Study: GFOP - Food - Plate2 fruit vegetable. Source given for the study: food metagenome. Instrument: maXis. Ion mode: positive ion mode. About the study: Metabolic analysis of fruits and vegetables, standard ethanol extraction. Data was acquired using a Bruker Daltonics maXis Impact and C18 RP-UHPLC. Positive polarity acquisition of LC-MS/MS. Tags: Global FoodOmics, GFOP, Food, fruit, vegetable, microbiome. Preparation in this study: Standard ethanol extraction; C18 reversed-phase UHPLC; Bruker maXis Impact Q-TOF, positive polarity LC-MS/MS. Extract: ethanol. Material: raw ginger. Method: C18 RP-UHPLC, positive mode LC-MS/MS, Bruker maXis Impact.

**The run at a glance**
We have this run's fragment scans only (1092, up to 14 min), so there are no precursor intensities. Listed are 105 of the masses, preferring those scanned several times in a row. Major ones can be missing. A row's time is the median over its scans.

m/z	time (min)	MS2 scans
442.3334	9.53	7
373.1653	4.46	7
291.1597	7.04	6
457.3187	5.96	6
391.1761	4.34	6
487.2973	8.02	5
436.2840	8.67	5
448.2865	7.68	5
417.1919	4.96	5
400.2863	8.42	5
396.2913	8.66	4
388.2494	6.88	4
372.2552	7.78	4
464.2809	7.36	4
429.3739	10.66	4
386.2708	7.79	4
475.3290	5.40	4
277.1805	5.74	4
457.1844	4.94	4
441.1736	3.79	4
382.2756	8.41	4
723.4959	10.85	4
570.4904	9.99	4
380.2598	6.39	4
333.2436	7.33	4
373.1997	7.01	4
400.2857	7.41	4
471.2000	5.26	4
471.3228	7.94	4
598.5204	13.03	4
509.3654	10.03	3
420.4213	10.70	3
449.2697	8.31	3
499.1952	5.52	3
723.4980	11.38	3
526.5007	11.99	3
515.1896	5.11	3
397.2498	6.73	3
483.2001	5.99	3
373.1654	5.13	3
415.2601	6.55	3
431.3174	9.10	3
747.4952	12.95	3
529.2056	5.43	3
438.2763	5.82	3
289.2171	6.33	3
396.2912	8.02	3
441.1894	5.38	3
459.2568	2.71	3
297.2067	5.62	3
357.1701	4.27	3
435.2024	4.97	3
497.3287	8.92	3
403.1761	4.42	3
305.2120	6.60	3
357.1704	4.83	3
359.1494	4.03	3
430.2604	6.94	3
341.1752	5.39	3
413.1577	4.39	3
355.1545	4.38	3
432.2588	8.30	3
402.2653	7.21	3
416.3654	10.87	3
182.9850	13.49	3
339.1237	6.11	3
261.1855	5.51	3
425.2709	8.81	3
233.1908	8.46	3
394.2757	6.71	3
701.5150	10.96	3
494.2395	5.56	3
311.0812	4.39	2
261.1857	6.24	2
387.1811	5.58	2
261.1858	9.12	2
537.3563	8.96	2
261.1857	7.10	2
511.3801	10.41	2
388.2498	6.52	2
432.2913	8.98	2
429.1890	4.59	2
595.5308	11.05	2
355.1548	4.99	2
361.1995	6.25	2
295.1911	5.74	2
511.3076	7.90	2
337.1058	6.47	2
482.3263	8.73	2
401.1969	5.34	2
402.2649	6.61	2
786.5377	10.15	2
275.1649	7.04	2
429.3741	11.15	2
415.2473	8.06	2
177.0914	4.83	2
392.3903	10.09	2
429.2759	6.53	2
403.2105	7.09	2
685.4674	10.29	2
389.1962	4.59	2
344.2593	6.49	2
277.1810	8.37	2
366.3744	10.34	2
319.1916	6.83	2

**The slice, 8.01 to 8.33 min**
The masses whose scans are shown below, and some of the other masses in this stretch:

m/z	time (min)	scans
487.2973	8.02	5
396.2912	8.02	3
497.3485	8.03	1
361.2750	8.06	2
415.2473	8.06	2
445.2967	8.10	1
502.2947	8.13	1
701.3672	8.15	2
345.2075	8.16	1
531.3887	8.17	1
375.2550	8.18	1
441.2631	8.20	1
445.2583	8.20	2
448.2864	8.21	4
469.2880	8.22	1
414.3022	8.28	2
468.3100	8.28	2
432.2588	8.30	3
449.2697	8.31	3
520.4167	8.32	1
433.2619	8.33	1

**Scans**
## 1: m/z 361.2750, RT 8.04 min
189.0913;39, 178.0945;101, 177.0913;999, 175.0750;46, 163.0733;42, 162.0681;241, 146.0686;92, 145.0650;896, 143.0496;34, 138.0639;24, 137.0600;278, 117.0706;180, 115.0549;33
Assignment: Ion formula C23H37O3+; adduct and structure open. Likely class: Phenols.
Peak assignments:
117.0706 C9H9+
145.0650 C10H9O+
162.0681 C10H10O2+•
175.0750 C11H11O2+ (C12H26O lost)
177.0913 C11H13O2+ (C12H24O lost)

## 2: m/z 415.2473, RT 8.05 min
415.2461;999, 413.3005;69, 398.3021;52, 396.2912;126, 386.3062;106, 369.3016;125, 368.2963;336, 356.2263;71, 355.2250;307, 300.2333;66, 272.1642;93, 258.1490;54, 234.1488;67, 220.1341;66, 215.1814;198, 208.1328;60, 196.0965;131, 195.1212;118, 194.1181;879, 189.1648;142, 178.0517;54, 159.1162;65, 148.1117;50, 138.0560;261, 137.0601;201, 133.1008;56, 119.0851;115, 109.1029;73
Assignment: Neutral losses: C2H4O2 to 355.2250. By mass alone: 138.0560 C7H8NO2+.

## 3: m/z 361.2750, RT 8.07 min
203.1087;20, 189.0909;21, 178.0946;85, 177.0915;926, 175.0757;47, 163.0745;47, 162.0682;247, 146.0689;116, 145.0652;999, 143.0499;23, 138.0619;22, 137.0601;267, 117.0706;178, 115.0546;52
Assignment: Ion formula C23H37O3+; adduct and structure open. Likely class: Phenols.
Peak assignments:
115.0546 C9H7+
117.0706 C9H9+
145.0652 C10H9O+
162.0682 C10H10O2+•
175.0757 C11H11O2+ (C12H26O lost)
177.0915 C11H13O2+ (C12H24O lost)

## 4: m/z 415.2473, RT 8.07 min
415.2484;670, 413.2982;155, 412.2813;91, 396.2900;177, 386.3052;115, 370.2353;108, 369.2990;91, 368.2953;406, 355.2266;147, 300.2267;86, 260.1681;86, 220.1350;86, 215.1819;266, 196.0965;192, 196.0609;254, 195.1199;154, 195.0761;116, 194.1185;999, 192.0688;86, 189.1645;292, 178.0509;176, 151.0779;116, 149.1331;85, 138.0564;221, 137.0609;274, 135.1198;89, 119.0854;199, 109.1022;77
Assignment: Neutral losses: C2H4O2 to 355.2266. By mass alone: 149.1331 C11H17+, 119.0854 C9H11+.

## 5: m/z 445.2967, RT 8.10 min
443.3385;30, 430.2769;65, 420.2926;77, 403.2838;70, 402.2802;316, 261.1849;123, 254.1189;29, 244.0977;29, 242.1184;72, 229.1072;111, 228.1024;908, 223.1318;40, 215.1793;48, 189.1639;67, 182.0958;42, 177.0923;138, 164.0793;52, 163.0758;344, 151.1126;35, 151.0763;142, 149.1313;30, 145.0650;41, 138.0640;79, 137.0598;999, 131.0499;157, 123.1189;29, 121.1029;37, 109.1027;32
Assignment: Best ion formula, uncertain: C27H41O5+.
Chance of each structure for C27H40O5 [M+H]+:
0.06 CC(=CCCC(C)=CCCC(C)(O)CCc1cc(O)cc(C)c1O)CCC=C(C)C(=O)O
0.05 CC(C)=CCCC(=CCCC(C)=CCCC(C)(O)CCc1cc(O)cc(C)c1O)C(=O)O
0.89 not listed
Peak assignments:
131.0499 C9H7O+
145.0650 C10H9O+
151.0763 C9H11O2+
163.0758 C10H11O2+
177.0923 C11H13O2+
189.1639 C14H21+
215.1793 C16H23+
261.1849 C17H25O2+ (C10H16O3 lost)

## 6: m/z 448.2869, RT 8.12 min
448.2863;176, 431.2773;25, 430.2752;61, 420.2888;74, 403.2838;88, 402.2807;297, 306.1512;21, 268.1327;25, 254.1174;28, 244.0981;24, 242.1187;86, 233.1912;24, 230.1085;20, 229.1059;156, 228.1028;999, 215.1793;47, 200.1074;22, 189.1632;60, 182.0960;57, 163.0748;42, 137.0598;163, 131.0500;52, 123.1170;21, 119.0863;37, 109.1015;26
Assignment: Best ion formula, uncertain: C29H38NO3+.
Peak assignments:
131.0500 C9H7O+
182.0960 C13H12N+
215.1793 C16H23+
228.1028 C14H14NO2+
242.1187 C15H16NO2+
402.2807 C28H36NO+ (CH2O2 lost)
430.2752 C29H36NO2+ (H2O lost)
448.2863 precursor

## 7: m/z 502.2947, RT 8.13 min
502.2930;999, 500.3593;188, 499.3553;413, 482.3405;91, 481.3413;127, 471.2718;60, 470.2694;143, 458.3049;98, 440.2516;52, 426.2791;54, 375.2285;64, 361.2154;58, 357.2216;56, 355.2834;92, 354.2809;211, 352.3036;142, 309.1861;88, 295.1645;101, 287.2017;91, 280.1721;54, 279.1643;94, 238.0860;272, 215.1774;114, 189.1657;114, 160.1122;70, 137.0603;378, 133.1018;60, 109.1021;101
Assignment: Neutral losses: CH4O to 470.2694, CO2 to 458.3049. By mass alone: 160.1122 C11H14N+, 133.1018 C10H13+, 109.1021 C8H13+.

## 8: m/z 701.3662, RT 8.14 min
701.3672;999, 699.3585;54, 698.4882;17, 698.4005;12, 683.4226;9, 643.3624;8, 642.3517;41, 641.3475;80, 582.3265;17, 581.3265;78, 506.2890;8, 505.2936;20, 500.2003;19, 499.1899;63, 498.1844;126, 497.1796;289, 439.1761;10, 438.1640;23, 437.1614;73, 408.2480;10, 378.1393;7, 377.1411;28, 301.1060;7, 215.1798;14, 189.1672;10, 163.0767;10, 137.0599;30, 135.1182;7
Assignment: Best ion formula, uncertain: C40H54NaO9+.
Peak assignments:
215.1798 C16H23+
377.1411 C23H21O5+
437.1614 C25H25O7+
497.1796 C25H30NaO9+
505.2936 C30H42NaO5+ (C10H12O4 lost)
641.3475 C38H50NaO7+ (C2H4O2 lost)
642.3517 C38H51NaO7+•
701.3672 precursor

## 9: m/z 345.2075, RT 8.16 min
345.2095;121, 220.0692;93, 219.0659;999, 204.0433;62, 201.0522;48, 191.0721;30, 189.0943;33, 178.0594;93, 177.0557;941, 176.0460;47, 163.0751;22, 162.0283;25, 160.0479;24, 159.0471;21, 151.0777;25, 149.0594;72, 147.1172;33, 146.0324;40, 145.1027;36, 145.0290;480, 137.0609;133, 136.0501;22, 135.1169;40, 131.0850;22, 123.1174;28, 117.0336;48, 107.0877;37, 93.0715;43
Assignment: C21H29O4+; most likely C21H28O4 as [M+H]+. No structure assigned.
Peak assignments:
117.0336 C8H5O+
135.1169 C10H15+
145.0290 C9H5O2+
149.0594 C9H9O2+ (C12H20O2 lost)
177.0557 C10H9O3+ (C11H20O lost)
219.0659 C12H11O4+ (C9H18 lost)
345.2095 precursor

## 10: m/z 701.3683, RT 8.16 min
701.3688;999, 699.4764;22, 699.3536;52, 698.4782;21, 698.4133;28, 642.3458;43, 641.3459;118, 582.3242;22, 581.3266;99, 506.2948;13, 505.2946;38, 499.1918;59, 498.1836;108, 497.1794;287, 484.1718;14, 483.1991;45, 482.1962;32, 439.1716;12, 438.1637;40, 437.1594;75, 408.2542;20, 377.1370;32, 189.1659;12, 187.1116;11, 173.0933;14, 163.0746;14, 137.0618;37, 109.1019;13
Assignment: Best ion formula, uncertain: C40H54NaO9+.
Peak assignments:
109.1019 C8H13+
173.0933 C10H14NaO+
377.1370 C21H22NaO5+
482.1962 C27H30O8+•
483.1991 C25H32NaO8+
497.1794 C25H30NaO9+
641.3459 C38H50NaO7+ (C2H4O2 lost)
701.3688 precursor

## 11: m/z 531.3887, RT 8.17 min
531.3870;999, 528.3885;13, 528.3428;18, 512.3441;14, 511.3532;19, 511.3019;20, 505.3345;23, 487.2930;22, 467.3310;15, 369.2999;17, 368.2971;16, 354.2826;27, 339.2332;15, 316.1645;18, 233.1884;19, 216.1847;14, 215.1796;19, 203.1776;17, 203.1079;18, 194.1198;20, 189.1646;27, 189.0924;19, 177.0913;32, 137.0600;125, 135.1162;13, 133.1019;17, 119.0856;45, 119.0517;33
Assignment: C27H56NaO8+; most likely C27H56O8 as [M+Na]+. No structure assigned. Likely class: Organooxygen compounds. Another ion of the same compound would help confirm this.
Peak assignments:
119.0856 C9H11+
133.1019 C10H13+
135.1162 C10H15+
177.0913 C11H13O2+
189.0924 C12H13O2+
189.1646 C14H21+
203.1079 C13H15O2+
215.1796 C16H23+
369.2999 C20H42NaO4+ (C7H14O4 lost)
531.3870 precursor

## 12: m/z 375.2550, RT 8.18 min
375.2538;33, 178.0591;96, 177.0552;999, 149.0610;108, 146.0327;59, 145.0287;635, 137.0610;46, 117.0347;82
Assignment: [M+H]+ of C23H34O4; a weak lead is CCCCCCCCCCCC(=O)C=C(O)C=Cc1ccc(O)c(OC)c1 or something close to it.
Chance of each structure for C23H34O4 [M+H]+:
0.39 CCCCCCCCCCCC(=O)C=C(O)C=Cc1ccc(O)c(OC)c1
0.61 not listed
Peak assignments:
117.0347 C8H5O+
145.0287 C9H5O2+
149.0610 C9H9O2+
177.0552 C10H9O3+ (C13H26O lost)
375.2538 precursor

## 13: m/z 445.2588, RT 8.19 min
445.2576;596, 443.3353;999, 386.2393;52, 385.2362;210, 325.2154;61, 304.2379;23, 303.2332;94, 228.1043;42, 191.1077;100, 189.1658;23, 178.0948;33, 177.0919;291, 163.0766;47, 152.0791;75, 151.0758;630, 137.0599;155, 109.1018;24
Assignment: C24H38NaO6+; most likely C24H38O6 as [M+Na]+. No structure assigned. Likely class: Fatty Acyls.
Chance of each structure for C24H38O6 [M+Na]+:
0.49 [3-acetyloxy-1-(3,4-dimethoxyphenyl)dodecan-5-yl] acetate, CCCCCCCC(CC(CCc1ccc(OC)c(OC)c1)OC(C)=O)OC(C)=O
0.51 not listed
Peak assignments:
151.0758 C9H11O2+
163.0766 C10H11O2+
177.0919 C11H13O2+
191.1077 C12H15O2+
303.2332 C20H31O2+ (C4H7NaO4 lost)
325.2154 C20H30NaO2+ (C4H8O4 lost)
385.2362 C22H34NaO4+ (C2H4O2 lost)
445.2576 precursor

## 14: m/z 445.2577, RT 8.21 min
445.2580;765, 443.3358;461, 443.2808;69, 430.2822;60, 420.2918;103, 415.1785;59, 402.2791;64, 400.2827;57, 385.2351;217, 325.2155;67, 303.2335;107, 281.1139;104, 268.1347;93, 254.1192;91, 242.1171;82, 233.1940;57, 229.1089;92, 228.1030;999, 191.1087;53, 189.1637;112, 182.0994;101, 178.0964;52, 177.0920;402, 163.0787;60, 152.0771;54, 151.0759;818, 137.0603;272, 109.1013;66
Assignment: C24H38NaO6+; most likely C24H38O6 as [M+Na]+. No structure assigned. Likely class: Fatty Acyls.
Chance of each structure for C24H38O6 [M+Na]+:
0.49 [3-acetyloxy-1-(3,4-dimethoxyphenyl)dodecan-5-yl] acetate, CCCCCCCC(CC(CCc1ccc(OC)c(OC)c1)OC(C)=O)OC(C)=O
0.51 not listed
Peak assignments:
109.1013 C8H13+
151.0759 C9H11O2+
177.0920 C11H13O2+
189.1637 C14H21+
303.2335 C20H31O2+ (C4H7NaO4 lost)
325.2155 C20H30NaO2+ (C4H8O4 lost)
385.2351 C22H34NaO4+ (C2H4O2 lost)
445.2580 precursor

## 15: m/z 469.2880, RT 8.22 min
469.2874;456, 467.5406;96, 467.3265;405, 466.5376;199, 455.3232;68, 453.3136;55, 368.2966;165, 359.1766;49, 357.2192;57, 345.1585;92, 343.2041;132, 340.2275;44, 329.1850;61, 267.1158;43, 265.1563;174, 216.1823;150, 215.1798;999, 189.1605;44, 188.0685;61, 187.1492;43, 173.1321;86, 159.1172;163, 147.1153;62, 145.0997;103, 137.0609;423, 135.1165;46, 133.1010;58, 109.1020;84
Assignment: By mass alone: 159.1172 C12H15+, 133.1010 C10H13+, 109.1020 C8H13+.

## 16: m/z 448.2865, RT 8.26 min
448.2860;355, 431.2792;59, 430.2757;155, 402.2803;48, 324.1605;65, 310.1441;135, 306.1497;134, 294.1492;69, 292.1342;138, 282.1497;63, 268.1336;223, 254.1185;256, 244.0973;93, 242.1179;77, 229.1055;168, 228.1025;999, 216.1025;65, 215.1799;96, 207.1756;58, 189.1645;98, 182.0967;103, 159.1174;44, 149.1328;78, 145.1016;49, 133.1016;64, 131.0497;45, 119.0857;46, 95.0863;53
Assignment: Best ion formula, uncertain: C29H38NO3+.
Peak assignments:
95.0863 C7H11+
119.0857 C9H11+
131.0497 C9H7O+
133.1016 C10H13+
145.1016 C11H13+
149.1328 C11H17+
159.1174 C12H15+
182.0967 C13H12N+
189.1645 C14H21+
207.1756 C14H23O+
215.1799 C16H23+
216.1025 C13H14NO2+
228.1025 C14H14NO2+
242.1179 C15H16NO2+
244.0973 C14H14NO3+
254.1185 C16H16NO2+ (C13H22O lost)
268.1336 C17H18NO2+ (C12H20O lost)
282.1497 C18H20NO2+ (C11H18O lost)
292.1342 C19H18NO2+ (C10H20O lost)
294.1492 C19H20NO2+ (C10H18O lost)
306.1497 C20H20NO2+ (C9H18O lost)
310.1441 C19H20NO3+ (C10H18 lost)
324.1605 C20H22NO3+ (C9H16 lost)
402.2803 C28H36NO+ (CH2O2 lost)
430.2757 C29H36NO2+ (H2O lost)
448.2860 precursor

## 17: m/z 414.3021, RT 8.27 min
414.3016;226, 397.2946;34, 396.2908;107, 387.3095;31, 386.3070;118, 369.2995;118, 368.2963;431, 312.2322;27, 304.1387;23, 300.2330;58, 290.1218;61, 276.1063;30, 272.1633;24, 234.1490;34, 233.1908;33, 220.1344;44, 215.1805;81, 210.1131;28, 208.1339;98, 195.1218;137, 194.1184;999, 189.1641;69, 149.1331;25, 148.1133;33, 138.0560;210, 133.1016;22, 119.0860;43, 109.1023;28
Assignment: Ion formula C26H40NO3+; adduct and structure open.
Peak assignments:
119.0860 C9H11+
138.0560 C7H8NO2+
189.1641 C14H21+
194.1184 C11H16NO2+
208.1339 C12H18NO2+
215.1805 C16H23+ (C10H17NO3 lost)
220.1344 C13H18NO2+ (C13H22O lost)
300.2330 C20H30NO+ (C6H10O2 lost)
368.2963 C25H38NO+ (CH2O2 lost)
386.3070 C25H40NO2+ (CO lost)
396.2908 C26H38NO2+ (H2O lost)
414.3016 precursor

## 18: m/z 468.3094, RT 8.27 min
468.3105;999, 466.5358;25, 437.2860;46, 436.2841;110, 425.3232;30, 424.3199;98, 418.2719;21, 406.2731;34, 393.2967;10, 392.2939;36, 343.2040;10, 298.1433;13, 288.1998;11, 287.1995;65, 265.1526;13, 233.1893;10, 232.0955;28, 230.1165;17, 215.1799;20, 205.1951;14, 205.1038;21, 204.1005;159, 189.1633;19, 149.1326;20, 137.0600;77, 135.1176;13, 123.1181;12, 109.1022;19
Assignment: Best ion formula, uncertain: C27H43NNaO4+.
Peak assignments:
109.1022 C8H13+
123.1181 C9H15+
135.1176 C10H15+
149.1326 C11H17+
204.1005 C10H15NNaO2+
205.1951 C15H25+
215.1799 C16H23+
230.1165 C12H17NNaO2+
232.0955 C11H15NNaO3+
233.1893 C14H26NaO+
287.1995 C17H28NaO2+ (C10H15NO2 lost)
298.1433 C16H21NNaO3+ (C11H22O lost)
392.2939 C25H39NNaO+ (C2H4O3 lost)
406.2731 C25H37NNaO2+ (C2H6O2 lost)
424.3199 C26H43NNaO2+ (CO2 lost)
436.2841 C26H39NNaO3+ (CH4O lost)
468.3105 precursor

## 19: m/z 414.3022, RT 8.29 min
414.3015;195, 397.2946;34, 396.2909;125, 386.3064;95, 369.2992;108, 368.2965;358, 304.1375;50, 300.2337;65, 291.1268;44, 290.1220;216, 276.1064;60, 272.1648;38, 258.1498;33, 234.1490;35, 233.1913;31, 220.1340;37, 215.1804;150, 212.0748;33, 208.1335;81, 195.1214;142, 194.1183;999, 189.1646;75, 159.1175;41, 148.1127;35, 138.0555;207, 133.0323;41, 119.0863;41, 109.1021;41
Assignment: Ion formula C26H40NO3+; adduct and structure open.
Peak assignments:
109.1021 C8H13+
119.0863 C9H11+
138.0555 C7H8NO2+
159.1175 C12H15+
189.1646 C14H21+
194.1183 C11H16NO2+
208.1335 C12H18NO2+
215.1804 C16H23+ (C10H17NO3 lost)
300.2337 C20H30NO+ (C6H10O2 lost)
368.2965 C25H38NO+ (CH2O2 lost)
386.3064 C25H40NO2+ (CO lost)
396.2909 C26H38NO2+ (H2O lost)
414.3015 precursor

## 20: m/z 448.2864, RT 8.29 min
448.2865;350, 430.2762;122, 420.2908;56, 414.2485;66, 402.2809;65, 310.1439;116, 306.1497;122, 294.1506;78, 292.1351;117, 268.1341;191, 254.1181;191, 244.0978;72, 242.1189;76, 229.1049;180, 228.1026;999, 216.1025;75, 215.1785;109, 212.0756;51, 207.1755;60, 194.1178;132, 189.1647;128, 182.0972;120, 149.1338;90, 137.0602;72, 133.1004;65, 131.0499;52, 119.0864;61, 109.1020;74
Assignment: Best ion formula, uncertain: C29H38NO3+.
Peak assignments:
109.1020 C8H13+
119.0864 C9H11+
131.0499 C9H7O+
149.1338 C11H17+
182.0972 C13H12N+
189.1647 C14H21+
194.1178 C11H16NO2+
207.1755 C14H23O+
216.1025 C13H14NO2+
228.1026 C14H14NO2+
242.1189 C15H16NO2+
244.0978 C14H14NO3+
254.1181 C16H16NO2+ (C13H22O lost)
268.1341 C17H18NO2+ (C12H20O lost)
292.1351 C19H18NO2+ (C10H20O lost)
294.1506 C19H20NO2+ (C10H18O lost)
306.1497 C20H20NO2+ (C9H18O lost)
310.1439 C19H20NO3+ (C10H18 lost)
402.2809 C28H36NO+ (CH2O2 lost)
420.2908 C28H38NO2+ (CO lost)
430.2762 C29H36NO2+ (H2O lost)
448.2865 precursor

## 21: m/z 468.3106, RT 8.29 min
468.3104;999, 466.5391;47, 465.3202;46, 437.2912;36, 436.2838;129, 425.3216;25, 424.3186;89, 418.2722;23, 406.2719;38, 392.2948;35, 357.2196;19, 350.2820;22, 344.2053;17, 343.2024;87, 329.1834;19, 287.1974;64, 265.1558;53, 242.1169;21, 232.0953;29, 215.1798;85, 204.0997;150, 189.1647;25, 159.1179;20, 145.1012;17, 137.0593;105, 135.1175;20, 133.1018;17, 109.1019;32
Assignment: Best ion formula, uncertain: C27H43NNaO4+.
Peak assignments:
109.1019 C8H13+
133.1018 C10H13+
135.1175 C10H15+
145.1012 C11H13+
159.1179 C12H15+
189.1647 C14H21+
204.0997 C10H15NNaO2+
215.1798 C16H23+
232.0953 C11H15NNaO3+
242.1169 C13H17NNaO2+
350.2820 C23H37NNa+ (C4H6O4 lost)
406.2719 C25H37NNaO2+ (C2H6O2 lost)
424.3186 C26H43NNaO2+ (CO2 lost)
436.2838 C26H39NNaO3+ (CH4O lost)
437.2912 C26H40NNaO3+•
468.3104 precursor

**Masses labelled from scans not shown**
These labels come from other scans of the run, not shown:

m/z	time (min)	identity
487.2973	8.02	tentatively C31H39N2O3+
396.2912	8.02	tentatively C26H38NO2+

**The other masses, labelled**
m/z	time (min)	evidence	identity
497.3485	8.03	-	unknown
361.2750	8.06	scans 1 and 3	C23H37O3+
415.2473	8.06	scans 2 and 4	unknown
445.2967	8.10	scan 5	tentatively C27H41O5+
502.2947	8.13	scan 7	unknown
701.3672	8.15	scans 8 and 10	tentatively C40H54NaO9+
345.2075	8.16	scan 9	probably C21H28O4 [M+H]+
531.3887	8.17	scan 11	probably C27H56O8 [M+Na]+
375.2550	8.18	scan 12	tentatively CCCCCCCCCCCC(=O)C=C(O)C=Cc1ccc(O)c(OC)c1 or an isomer, C23H34O4 [M+H]+
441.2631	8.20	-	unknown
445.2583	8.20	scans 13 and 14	probably C24H38O6 [M+Na]+
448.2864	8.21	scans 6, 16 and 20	tentatively C29H38NO3+
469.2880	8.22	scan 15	unknown
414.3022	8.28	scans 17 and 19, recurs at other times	C26H40NO3+ (perhaps background, or a peak's tail)
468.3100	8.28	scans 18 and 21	tentatively C27H43NNaO4+
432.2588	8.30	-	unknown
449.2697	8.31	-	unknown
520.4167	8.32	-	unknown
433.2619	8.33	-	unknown